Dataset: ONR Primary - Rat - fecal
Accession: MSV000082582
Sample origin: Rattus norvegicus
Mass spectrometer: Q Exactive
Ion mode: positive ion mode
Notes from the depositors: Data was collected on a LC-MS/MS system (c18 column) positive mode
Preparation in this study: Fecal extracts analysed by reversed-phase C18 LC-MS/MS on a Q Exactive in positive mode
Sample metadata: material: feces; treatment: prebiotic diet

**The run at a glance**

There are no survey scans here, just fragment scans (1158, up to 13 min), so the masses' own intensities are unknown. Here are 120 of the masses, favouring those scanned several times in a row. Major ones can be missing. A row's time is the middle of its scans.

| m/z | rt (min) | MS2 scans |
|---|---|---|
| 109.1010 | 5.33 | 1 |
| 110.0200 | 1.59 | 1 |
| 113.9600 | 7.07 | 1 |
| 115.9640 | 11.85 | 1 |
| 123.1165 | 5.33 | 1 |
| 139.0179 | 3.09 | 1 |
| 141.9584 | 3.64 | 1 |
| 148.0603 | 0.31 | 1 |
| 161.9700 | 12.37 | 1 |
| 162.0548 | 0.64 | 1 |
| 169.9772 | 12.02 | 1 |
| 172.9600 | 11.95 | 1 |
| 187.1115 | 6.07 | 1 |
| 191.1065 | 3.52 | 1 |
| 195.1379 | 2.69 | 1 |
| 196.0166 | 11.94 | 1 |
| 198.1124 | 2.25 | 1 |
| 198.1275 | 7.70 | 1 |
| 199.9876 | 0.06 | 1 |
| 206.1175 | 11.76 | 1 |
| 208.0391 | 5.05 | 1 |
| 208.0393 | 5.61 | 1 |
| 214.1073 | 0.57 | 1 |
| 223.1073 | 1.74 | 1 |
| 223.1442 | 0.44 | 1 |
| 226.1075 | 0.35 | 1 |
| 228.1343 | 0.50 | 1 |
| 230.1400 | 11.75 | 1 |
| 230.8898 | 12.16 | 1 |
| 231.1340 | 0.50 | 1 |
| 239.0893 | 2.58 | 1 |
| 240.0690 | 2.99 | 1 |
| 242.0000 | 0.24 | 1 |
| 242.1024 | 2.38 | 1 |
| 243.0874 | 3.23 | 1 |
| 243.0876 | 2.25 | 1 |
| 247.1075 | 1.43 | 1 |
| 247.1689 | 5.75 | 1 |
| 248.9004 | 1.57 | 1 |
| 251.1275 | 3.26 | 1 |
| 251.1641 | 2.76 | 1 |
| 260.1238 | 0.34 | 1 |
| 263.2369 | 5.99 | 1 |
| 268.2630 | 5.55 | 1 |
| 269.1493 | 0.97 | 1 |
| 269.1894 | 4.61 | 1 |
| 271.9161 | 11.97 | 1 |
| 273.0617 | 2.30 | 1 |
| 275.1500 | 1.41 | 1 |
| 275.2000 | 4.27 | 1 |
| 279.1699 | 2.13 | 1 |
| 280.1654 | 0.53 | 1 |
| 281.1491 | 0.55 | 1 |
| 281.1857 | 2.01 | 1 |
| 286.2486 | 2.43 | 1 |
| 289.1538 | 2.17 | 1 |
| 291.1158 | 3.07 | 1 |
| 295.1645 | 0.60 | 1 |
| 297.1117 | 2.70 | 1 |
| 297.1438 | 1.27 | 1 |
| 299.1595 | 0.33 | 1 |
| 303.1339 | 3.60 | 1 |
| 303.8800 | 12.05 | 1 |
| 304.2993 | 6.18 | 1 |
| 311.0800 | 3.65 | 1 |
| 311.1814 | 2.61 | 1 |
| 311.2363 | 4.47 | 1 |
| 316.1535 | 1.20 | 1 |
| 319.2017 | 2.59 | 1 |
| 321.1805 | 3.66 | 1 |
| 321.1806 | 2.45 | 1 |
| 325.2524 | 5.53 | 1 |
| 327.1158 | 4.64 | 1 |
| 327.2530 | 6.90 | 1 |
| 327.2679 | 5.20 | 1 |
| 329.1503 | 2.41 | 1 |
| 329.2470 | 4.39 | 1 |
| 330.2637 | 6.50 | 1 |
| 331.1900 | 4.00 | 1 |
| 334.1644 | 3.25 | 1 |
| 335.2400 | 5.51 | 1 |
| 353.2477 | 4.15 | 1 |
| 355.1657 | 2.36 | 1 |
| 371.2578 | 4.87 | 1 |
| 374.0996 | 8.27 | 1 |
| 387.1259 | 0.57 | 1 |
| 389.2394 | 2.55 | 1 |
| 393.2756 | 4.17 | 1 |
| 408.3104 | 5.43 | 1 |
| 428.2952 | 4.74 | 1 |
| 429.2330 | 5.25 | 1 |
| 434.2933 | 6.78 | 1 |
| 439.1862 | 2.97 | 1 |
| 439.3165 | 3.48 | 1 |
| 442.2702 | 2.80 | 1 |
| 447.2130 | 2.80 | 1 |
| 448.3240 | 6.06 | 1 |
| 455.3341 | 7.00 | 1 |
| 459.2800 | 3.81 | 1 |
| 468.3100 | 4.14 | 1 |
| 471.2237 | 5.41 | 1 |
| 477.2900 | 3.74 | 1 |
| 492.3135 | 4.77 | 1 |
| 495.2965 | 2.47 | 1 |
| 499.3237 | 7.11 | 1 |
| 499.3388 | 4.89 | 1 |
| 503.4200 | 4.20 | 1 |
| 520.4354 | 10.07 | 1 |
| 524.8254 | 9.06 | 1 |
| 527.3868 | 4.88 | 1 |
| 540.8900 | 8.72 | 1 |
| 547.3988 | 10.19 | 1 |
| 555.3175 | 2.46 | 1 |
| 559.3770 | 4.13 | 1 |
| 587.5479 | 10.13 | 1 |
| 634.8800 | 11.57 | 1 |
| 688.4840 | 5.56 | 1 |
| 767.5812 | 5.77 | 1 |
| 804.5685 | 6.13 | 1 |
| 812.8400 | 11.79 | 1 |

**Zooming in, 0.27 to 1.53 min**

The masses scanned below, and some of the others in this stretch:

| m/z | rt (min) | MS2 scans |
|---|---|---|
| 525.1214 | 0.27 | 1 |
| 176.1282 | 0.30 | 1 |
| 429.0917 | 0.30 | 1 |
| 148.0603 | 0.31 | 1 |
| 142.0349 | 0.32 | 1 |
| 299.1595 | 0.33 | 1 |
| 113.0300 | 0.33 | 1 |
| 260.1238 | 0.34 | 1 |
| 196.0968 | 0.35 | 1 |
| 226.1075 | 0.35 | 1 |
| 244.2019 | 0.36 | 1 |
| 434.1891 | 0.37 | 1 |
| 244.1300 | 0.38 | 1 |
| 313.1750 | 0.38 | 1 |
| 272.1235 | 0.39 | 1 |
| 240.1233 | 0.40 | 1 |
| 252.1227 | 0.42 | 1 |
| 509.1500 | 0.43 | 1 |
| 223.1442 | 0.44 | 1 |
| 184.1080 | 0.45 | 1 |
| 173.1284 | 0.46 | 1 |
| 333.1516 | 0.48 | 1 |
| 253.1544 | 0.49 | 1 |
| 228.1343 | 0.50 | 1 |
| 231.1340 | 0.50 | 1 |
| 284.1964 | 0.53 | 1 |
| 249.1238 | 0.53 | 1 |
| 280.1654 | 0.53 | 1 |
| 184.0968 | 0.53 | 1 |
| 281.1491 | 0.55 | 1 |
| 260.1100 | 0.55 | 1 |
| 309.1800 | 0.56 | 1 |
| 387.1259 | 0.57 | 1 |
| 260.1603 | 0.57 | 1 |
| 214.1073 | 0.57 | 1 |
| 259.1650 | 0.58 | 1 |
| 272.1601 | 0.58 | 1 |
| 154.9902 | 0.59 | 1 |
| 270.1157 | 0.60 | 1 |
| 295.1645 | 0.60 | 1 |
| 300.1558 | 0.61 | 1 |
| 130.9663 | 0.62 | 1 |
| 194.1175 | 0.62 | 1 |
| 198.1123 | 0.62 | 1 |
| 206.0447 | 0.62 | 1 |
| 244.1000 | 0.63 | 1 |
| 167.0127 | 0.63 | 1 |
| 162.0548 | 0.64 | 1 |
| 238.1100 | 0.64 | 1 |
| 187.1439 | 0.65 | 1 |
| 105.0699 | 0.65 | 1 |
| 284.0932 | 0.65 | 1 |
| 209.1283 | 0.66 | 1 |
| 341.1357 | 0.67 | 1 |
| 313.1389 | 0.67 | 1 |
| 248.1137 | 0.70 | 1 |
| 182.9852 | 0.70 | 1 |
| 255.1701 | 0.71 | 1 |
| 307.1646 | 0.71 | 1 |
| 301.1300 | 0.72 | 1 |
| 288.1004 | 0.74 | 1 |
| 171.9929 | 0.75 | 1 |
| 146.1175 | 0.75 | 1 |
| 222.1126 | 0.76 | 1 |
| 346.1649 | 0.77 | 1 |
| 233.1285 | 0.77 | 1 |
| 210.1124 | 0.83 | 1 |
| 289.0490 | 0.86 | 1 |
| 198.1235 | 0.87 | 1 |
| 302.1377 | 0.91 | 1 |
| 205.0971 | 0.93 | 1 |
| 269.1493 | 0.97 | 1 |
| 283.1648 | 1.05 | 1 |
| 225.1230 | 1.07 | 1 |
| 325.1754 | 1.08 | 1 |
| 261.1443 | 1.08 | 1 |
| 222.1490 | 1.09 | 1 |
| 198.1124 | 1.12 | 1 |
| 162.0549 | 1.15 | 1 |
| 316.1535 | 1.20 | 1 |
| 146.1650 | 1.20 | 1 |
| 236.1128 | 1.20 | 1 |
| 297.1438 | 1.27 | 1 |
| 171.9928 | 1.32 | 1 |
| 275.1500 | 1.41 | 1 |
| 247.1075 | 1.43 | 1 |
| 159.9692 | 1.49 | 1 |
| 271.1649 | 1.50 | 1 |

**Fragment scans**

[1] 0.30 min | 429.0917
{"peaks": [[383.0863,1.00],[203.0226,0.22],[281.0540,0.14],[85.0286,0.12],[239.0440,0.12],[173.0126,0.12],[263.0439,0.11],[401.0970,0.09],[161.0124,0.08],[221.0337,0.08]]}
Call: Losses from the precursor: CH2O2 to 383.0863. Low-mass fragments fit 85.0286 C4H5O2+.

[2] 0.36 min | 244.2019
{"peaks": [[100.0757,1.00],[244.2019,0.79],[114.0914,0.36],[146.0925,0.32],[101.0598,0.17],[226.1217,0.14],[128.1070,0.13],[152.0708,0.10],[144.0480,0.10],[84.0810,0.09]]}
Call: Composition C12H26N3O2+; not identified further.
Peaks:
  244.2019 precursor
  146.0925 C5H12N3O2+ (loss of C7H14)
  128.1070 C7H14NO+ (loss of C5H12N2O)
  114.0914 C6H12NO+ (loss of C6H14N2O)
  101.0598 C5H9O2+ (loss of C7H17N3)
  100.0757 C5H10NO+ (loss of C7H16N2O)
  84.0810 C5H10N+ (loss of C7H16N2O2)

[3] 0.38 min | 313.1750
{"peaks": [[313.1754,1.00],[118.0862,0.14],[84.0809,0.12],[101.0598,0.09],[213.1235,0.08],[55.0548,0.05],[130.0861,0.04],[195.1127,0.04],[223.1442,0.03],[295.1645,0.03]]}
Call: Best ion formula, uncertain: C15H25N2O5+.
Peaks:
  313.1754 precursor
  295.1645 C15H23N2O4+ (loss of H2O)
  223.1442 C12H19N2O2+ (loss of C3H6O3)
  213.1235 C10H17N2O3+ (loss of C5H8O2)
  195.1127 C10H15N2O2+ (loss of C5H10O3)
  130.0861 C6H12NO2+ (loss of C9H13NO3)
  118.0862 C5H12NO2+ (loss of C10H13NO3)
  101.0598 C5H9O2+
  84.0809 C5H10N+
  55.0548 C4H7+

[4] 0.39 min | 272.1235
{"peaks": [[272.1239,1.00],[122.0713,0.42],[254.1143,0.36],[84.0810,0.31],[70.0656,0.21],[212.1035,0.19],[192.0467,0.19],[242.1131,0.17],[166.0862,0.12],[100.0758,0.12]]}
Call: Likely formula C11H17N3O5 ([M+H]+, ion C11H18N3O5+).
Peaks:
  272.1239 precursor
  254.1143 C11H16N3O4+ (loss of H2O)
  242.1131 C10H16N3O4+ (loss of CH2O)
  212.1035 C9H14N3O3+ (loss of C2H4O2)
  166.0862 C9H12NO2+ (loss of C2H6N2O3)
  122.0713 C6H8N3+ (loss of C5H10O5)
  100.0758 C5H10NO+ (loss of C6H8N2O4)
  84.0810 C5H10N+ (loss of C6H8N2O5)
  70.0656 C4H8N+

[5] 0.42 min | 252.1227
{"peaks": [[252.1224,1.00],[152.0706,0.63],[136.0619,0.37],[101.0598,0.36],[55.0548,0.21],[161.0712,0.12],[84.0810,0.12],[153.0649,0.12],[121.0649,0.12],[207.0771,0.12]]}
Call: Composition C13H18NO4+; not identified further.
Peaks:
  252.1224 precursor
  152.0706 C8H10NO2+ (loss of C5H8O2)
  121.0649 C8H9O+ (loss of C5H9NO3)
  101.0598 C5H9O2+ (loss of C8H9NO2)
  84.0810 C5H10N+ (loss of C8H8O4)
  55.0548 C4H7+ (loss of C9H11NO4)

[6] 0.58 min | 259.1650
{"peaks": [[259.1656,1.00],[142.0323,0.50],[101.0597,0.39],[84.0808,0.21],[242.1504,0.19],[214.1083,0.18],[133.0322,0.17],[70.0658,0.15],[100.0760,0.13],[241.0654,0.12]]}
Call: Best ion formula, uncertain: C12H23N2O4+.
Peaks:
  259.1656 precursor
  214.1083 C10H16NO4+ (loss of C2H7N)
  101.0597 C5H9O2+ (loss of C7H14N2O2)
  100.0760 C5H10NO+ (loss of C7H13NO3)
  84.0808 C5H10N+ (loss of C7H13NO4)
  70.0658 C4H8N+ (loss of C8H15NO4)

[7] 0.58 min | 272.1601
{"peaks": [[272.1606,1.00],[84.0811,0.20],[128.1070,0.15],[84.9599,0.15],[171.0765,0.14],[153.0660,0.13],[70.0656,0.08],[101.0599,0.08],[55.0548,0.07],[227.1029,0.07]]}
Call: Best ion formula, uncertain: C12H22N3O4+.
Peaks:
  272.1606 precursor
  227.1029 C10H15N2O4+ (loss of C2H7N)
  171.0765 C7H11N2O3+ (loss of C5H11NO)
  153.0660 C7H9N2O2+ (loss of C5H13NO2)
  128.1070 C7H14NO+ (loss of C5H8N2O3)
  101.0599 C5H9O2+ (loss of C7H13N3O2)
  84.0811 C5H10N+ (loss of C7H12N2O4)
  70.0656 C4H8N+
  55.0548 C4H7+

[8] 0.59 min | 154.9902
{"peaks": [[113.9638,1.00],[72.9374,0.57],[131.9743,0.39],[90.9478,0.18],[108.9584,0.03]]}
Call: Likely inorganic or metal-containing ion.

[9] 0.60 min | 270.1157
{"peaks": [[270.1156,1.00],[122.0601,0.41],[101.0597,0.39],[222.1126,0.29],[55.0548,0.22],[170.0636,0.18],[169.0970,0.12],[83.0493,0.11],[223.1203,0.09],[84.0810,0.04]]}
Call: Candidate ion formulas, none certain: C13H20NO3S+, score 0.75. Top candidate: [M+H]+ of C13H19NO3S. If C13H20NO3S+: assigned product ions: 222.1126 C12H16NO3+, 170.0636 C8H12NOS+, 122.0601 C7H8NO+, 101.0597 C5H9O2+, 84.0810 C5H10N+, 83.0493 C5H7O+, 55.0548 C4H7+. Losses from the precursor: CH4S to 222.1126.

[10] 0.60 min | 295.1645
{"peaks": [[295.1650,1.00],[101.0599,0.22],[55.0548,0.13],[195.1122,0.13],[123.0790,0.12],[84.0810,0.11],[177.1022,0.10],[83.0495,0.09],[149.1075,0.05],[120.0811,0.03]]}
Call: Best ion formula, uncertain: C15H23N2O4+. This scan alone may not settle the call.
Peaks:
  295.1650 precursor
  195.1122 C10H15N2O2+ (loss of C5H8O2)
  177.1022 C10H13N2O+ (loss of C5H10O3)
  149.1075 C9H13N2+ (loss of C6H10O4)
  120.0811 C8H10N+ (loss of C7H13NO4)
  101.0599 C5H9O2+ (loss of C10H14N2O2)
  84.0810 C5H10N+
  83.0495 C5H7O+
  55.0548 C4H7+

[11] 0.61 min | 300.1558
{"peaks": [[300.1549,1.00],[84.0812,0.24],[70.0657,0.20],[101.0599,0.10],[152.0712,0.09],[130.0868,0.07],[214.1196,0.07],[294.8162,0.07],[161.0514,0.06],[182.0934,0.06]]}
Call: Low-mass fragments fit 152.0712 C8H10NO2+, 130.0868 C6H12NO2+, 101.0599 C5H9O2+, 84.0812 C5H10N+, 70.0657 C4H8N+.

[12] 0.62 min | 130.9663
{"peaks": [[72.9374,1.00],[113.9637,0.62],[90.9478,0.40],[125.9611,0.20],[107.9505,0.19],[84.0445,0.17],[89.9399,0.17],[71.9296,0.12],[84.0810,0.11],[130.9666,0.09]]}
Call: Likely inorganic or metal-containing ion.

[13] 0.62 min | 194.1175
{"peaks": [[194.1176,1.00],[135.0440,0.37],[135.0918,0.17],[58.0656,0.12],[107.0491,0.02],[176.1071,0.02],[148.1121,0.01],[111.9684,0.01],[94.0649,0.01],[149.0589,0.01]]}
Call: Tentatively (4-carboxyphenyl)methyl-trimethylazanium, C[N+](C)(C)Cc1ccc(C(=O)O)cc1 or a related isomer (C11H16NO2, [M]+).
Ranked candidates for C11H16NO2 [M]+:
  (4-carboxyphenyl)methyl-trimethylazanium, C[N+](C)(C)Cc1ccc(C(=O)O)cc1, p=0.46
  (3-carboxyphenyl)methyl-trimethylazanium, C[N+](C)(C)Cc1cccc(C(=O)O)c1, p=0.06
  something else, p=0.48
Peaks:
  194.1176 precursor
  176.1071 C11H14NO+ (loss of H2O)
  135.0440 C8H7O2+ (loss of C3H9N)
  107.0491 C7H7O+ (loss of C4H9NO)
  58.0656 C3H8N+ (loss of C8H8O2)

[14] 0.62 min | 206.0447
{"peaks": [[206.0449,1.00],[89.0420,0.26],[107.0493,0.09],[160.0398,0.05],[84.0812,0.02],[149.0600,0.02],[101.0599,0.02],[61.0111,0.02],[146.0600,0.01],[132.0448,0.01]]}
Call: Likely formula C10H7NO4 ([M+H]+, ion C10H8NO4+).

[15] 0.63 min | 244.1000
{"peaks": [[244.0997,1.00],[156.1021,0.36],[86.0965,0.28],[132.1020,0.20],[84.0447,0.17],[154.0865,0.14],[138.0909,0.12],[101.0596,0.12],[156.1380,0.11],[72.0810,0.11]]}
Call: Best ion formula, uncertain: C11H18NO3S+. This ion alone may not settle the call.
Peaks:
  244.0997 precursor
  156.1380 C9H18NO+ (loss of C2O2S)
  156.1021 C8H14NO2+ (loss of C3H4OS)
  154.0865 C8H12NO2+ (loss of C3H6OS)
  138.0909 C8H12NO+ (loss of C3H6O2S)
  132.1020 C6H14NO2+ (loss of C5H4OS)
  101.0596 C5H9O2+ (loss of C6H9NOS)
  86.0965 C5H12N+ (loss of C6H6O3S)
  84.0447 C4H6NO+ (loss of C7H12O2S)
  72.0810 C4H10N+ (loss of C7H8O3S)

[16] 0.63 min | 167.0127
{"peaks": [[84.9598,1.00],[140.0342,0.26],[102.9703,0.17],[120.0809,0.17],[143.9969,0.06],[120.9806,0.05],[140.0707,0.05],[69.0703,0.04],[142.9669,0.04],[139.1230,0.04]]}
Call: Reads as calcium adduct ion (CaC5H7N2O2+).

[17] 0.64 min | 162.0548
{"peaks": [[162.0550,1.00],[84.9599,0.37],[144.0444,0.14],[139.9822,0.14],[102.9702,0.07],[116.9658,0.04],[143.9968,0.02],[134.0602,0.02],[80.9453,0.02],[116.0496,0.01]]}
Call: Best ion formula, uncertain: C9H8NO2+. May be an in-source fragment.

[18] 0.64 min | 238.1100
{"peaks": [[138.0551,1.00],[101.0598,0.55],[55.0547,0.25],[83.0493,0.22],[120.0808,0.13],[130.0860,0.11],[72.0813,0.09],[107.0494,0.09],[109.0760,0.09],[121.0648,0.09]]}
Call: Candidate ion formulas, none certain: C9H20NO4S+, score 0.19. Low-mass fragments fit 120.0808 C8H10N+, 109.0760 C6H9N2+, 101.0598 C5H9O2+, 72.0813 C4H10N+, 55.0547 C4H7+.

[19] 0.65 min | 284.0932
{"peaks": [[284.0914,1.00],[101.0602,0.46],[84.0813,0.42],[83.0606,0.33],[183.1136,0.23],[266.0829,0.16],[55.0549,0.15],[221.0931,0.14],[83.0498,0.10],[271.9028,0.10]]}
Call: Losses from the precursor: H2O to 266.0829. Low-mass fragments fit 101.0602 C5H9O2+, 84.0813 C5H10N+, 83.0606 C4H7N2+, 83.0498 C5H7O+, 55.0549 C4H7+.

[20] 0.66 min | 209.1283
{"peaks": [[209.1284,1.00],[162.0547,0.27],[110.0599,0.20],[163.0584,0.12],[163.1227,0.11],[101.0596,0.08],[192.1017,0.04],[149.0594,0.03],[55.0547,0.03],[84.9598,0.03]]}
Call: Best ion formula, uncertain: C11H17N2O2+.
Peaks:
  209.1284 precursor
  192.1017 C11H14NO2+ (loss of NH3)
  163.1227 C10H15N2+ (loss of CH2O2)
  149.0594 C9H9O2+ (loss of C2H8N2)
  110.0599 C6H8NO+ (loss of C5H9NO)
  101.0596 C5H9O2+ (loss of C6H8N2)
  55.0547 C4H7+ (loss of C7H10N2O2)

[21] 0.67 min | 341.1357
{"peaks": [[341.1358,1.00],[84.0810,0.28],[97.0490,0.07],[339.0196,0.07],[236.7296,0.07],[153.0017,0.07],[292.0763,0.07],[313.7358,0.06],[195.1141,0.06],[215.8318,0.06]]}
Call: Low-mass fragments fit 84.0810 C5H10N+.

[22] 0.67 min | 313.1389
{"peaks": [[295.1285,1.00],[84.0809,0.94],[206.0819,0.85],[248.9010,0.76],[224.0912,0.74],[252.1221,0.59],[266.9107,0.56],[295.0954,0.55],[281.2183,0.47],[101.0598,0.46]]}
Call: Best ion formula, uncertain: C14H21N2O6+.
Ranked candidates for C14H20N2O6 [M+H]+:
  CC(N)C(=O)N1CC2(C)OC(=O)C3=C(O)CC(O)C(O)C3C12, p=0.06
  CN(C)C(=O)Oc1cc(OC(=O)N(C)C)cc(C(O)CO)c1, p=0.04
  something else, p=0.90
Peaks:
  295.1285 C14H19N2O5+ (loss of H2O)
  252.1221 C13H18NO4+ (loss of CH3NO2)
  224.0912 C11H14NO4+ (loss of C3H7NO2)
  206.0819 C11H12NO3+ (loss of C3H9NO3)
  101.0598 C5H9O2+
  84.0809 C5H10N+

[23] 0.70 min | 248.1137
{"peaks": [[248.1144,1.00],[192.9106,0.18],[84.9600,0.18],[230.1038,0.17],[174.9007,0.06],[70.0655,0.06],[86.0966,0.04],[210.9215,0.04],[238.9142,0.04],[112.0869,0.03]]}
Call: Losses from the precursor: H2O to 230.1038. Low-mass fragments fit 112.0869 C5H10N3+, 86.0966 C5H12N+, 70.0655 C4H8N+.

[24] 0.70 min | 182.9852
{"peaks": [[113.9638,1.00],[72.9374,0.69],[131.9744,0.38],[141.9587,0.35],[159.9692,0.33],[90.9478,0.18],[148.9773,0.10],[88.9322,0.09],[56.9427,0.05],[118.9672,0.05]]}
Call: Likely inorganic or metal-containing ion.

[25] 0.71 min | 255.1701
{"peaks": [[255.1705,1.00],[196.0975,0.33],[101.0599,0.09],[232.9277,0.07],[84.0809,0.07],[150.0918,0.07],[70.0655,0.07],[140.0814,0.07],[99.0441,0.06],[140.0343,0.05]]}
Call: Best ion formula, uncertain: C13H23N2O3+.
Peaks:
  255.1705 precursor
  196.0975 C10H14NO3+ (loss of C3H9N)
  150.0918 C9H12NO+ (loss of C4H11NO2)
  140.0343 C6H6NO3+ (loss of C7H17N)
  101.0599 C5H9O2+ (loss of C8H14N2O)
  99.0441 C5H7O2+ (loss of C8H16N2O)
  84.0809 C5H10N+ (loss of C8H13NO3)
  70.0655 C4H8N+ (loss of C9H15NO3)

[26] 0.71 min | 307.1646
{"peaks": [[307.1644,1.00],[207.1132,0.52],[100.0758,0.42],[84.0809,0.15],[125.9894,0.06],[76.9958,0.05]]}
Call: Best ion formula, uncertain: C16H23N2O4+. This ion alone may not settle the call.
Peaks:
  307.1644 precursor
  207.1132 C11H15N2O2+ (loss of C5H8O2)
  100.0758 C5H10NO+
  84.0809 C5H10N+

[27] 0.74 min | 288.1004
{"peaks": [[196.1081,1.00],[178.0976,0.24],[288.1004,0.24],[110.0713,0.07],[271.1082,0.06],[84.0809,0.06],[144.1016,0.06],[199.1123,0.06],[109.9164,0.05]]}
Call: Candidate ion formulas, none certain: C11H18N3O4S+, score 0.44. Low-mass fragments fit 110.0713 C5H8N3+, 84.0809 C5H10N+.

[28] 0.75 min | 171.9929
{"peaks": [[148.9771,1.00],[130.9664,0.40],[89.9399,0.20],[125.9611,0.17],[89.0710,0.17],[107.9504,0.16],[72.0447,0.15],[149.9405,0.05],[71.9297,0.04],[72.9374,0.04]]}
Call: Likely inorganic or metal-containing ion.

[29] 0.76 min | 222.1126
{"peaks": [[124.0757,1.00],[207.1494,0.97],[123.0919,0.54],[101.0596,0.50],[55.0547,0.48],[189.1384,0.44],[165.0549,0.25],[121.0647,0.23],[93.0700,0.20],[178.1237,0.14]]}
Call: Composition C12H16NO3+; not identified further. This scan alone may not settle the call.
Peaks:
  178.1237 C11H16NO+ (loss of CO2)
  165.0549 C9H9O3+ (loss of C3H7N)
  124.0757 C7H10NO+ (loss of C5H6O2)
  121.0647 C8H9O+ (loss of C4H7NO2)
  101.0596 C5H9O2+ (loss of C7H7NO)
  93.0700 C7H9+ (loss of C5H7NO3)
  55.0547 C4H7+ (loss of C8H9NO3)

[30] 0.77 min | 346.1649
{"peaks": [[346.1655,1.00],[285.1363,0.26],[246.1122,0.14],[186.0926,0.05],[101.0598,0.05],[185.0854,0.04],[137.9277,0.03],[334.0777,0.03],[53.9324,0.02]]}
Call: Likely formula C19H23NO5 ([M+H]+, ion C19H24NO5+). This scan alone may not settle the call.
Ranked candidates for C19H23NO5 [M+H]+:
  COc1cccc(OC)c1OCCNCC1COc2ccccc2O1, p=0.28
  COc1ccc(C=C2C(=O)N(CC(C)C)C(C)=C2C(=O)O)cc1OC, p=0.06
  something else, p=0.66
Peaks:
  346.1655 precursor
  285.1363 C17H19NO3+•
  246.1122 C14H16NO3+ (loss of C5H8O2)
  101.0598 C5H9O2+

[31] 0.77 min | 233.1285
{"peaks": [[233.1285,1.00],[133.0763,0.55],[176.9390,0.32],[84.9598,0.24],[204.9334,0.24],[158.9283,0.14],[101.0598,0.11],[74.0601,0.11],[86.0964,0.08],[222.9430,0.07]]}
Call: Composition C13H17N2O2+; not identified further. This scan alone may not settle the call.

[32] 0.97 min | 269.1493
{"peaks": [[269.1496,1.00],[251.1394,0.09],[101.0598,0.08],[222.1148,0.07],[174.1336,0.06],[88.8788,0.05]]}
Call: Best ion formula, uncertain: C13H21N2O4+.

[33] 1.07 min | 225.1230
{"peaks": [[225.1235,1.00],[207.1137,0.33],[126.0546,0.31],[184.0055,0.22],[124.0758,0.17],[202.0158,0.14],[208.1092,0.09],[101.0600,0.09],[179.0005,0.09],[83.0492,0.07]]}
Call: Likely formula C11H16N2O3 ([M+H]+, ion C11H17N2O3+).
Ranked candidates for C11H16N2O3 [M+H]+:
  Nifenalol, CC(C)NCC(O)c1ccc([N+](=O)[O-])cc1, p=0.23
  O=C(O)CN1CC=CCN(CC2CC2)C1=O, p=0.05
  something else, p=0.72
Peaks:
  225.1235 precursor
  207.1137 C11H15N2O2+ (loss of H2O)
  126.0546 C6H8NO2+ (loss of C5H9NO)
  124.0758 C7H10NO+ (loss of C4H7NO2)
  101.0600 C5H9O2+ (loss of C6H8N2O)
  83.0492 C5H7O+ (loss of C6H10N2O2)

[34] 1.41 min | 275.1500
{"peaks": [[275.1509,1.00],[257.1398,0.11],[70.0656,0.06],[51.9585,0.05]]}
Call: Best ion formula, uncertain: C14H19N4O2+.
Peaks:
  275.1509 precursor
  257.1398 C14H17N4O+ (loss of H2O)
  70.0656 C4H8N+

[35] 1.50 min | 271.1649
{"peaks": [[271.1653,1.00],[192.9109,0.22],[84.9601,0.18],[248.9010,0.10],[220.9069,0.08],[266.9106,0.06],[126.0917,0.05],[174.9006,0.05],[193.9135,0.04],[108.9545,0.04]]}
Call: Likely inorganic or metal-containing ion.

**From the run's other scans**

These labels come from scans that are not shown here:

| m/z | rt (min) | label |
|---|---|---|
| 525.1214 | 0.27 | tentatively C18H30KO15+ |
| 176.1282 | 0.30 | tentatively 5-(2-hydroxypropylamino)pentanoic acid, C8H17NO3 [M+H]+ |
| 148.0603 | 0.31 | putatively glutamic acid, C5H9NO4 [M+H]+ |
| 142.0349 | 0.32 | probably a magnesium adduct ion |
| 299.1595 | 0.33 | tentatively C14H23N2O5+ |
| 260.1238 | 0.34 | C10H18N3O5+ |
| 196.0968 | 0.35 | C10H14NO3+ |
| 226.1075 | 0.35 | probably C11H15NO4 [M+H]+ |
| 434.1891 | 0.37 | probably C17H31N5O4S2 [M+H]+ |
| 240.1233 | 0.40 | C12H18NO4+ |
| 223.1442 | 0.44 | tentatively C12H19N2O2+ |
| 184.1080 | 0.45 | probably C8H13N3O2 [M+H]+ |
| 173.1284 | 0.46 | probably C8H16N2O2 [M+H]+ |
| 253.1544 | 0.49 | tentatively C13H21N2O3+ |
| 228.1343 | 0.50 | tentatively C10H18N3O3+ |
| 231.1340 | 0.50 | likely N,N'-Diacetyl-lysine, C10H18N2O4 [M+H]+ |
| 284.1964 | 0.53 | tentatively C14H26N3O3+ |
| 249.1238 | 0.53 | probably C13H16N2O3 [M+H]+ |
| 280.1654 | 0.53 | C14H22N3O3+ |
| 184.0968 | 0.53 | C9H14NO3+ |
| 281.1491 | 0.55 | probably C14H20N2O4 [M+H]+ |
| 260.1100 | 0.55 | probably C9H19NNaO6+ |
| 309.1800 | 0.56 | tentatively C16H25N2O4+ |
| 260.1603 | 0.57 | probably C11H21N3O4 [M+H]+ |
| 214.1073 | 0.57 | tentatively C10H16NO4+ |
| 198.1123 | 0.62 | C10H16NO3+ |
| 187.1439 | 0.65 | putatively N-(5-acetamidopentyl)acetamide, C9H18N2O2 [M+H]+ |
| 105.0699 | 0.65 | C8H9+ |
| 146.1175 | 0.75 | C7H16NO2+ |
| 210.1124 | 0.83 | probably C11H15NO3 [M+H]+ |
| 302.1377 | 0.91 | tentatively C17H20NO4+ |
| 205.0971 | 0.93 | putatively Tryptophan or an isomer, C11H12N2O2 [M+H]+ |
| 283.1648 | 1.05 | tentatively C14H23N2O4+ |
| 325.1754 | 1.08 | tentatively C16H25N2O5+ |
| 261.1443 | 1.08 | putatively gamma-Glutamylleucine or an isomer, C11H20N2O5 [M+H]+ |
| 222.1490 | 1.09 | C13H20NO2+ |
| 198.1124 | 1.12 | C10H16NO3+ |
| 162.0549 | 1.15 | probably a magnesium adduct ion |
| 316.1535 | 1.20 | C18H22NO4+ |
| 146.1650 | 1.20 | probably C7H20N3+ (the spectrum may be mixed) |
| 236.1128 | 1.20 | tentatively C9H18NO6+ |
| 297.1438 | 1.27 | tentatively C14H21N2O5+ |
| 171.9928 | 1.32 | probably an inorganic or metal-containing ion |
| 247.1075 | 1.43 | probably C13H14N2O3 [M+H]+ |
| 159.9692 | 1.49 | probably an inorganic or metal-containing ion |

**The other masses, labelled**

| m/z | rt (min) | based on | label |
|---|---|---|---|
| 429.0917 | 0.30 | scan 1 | unknown |
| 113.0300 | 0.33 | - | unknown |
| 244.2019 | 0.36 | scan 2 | C12H26N3O2+ |
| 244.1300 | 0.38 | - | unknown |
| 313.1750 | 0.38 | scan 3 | tentatively C15H25N2O5+ |
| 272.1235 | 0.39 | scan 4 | probably C11H17N3O5 [M+H]+ |
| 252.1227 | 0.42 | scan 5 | C13H18NO4+ |
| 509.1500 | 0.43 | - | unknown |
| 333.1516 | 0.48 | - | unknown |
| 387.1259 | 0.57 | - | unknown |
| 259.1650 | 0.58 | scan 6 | tentatively C12H23N2O4+ |
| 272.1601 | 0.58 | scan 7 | tentatively C12H22N3O4+ |
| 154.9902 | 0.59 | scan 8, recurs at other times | probably an inorganic or metal-containing ion (perhaps background, or a peak's tail) |
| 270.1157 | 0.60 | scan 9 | unknown |
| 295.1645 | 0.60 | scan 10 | tentatively C15H23N2O4+ |
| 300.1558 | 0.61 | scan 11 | unknown |
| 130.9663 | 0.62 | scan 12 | probably an inorganic or metal-containing ion |
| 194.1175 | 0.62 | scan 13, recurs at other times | tentatively (4-carboxyphenyl)methyl-trimethylazanium or an isomer, C11H16NO2 [M]+, usually a lab contaminant (perhaps background, or a peak's tail) |
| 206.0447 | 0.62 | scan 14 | probably C10H7NO4 [M+H]+ |
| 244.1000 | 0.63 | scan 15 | tentatively C11H18NO3S+ |
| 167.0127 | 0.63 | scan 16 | probably a calcium adduct ion |
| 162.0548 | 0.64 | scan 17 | tentatively C9H8NO2+ |
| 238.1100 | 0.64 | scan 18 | unknown |
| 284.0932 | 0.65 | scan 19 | unknown |
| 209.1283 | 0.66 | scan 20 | tentatively C11H17N2O2+ |
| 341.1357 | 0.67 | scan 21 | unknown |
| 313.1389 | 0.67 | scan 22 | tentatively C14H21N2O6+ |
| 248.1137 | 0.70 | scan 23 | unknown |
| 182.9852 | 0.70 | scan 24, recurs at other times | probably an inorganic or metal-containing ion (perhaps background, or a peak's tail) |
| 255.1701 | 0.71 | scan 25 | tentatively C13H23N2O3+ |
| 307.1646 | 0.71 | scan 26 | tentatively C16H23N2O4+ |
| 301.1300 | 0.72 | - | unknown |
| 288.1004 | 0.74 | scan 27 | unknown |
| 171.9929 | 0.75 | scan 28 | probably an inorganic or metal-containing ion |
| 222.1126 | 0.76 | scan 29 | probably C12H16NO3+ |
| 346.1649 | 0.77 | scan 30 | probably C19H23NO5 [M+H]+ |
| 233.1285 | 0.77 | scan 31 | probably C13H17N2O2+ |
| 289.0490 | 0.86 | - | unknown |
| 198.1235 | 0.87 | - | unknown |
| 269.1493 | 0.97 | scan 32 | tentatively C13H21N2O4+ |
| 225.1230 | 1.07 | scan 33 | probably C11H16N2O3 [M+H]+ |
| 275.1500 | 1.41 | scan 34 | tentatively C14H19N4O2+ |
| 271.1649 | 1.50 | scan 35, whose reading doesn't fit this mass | unknown |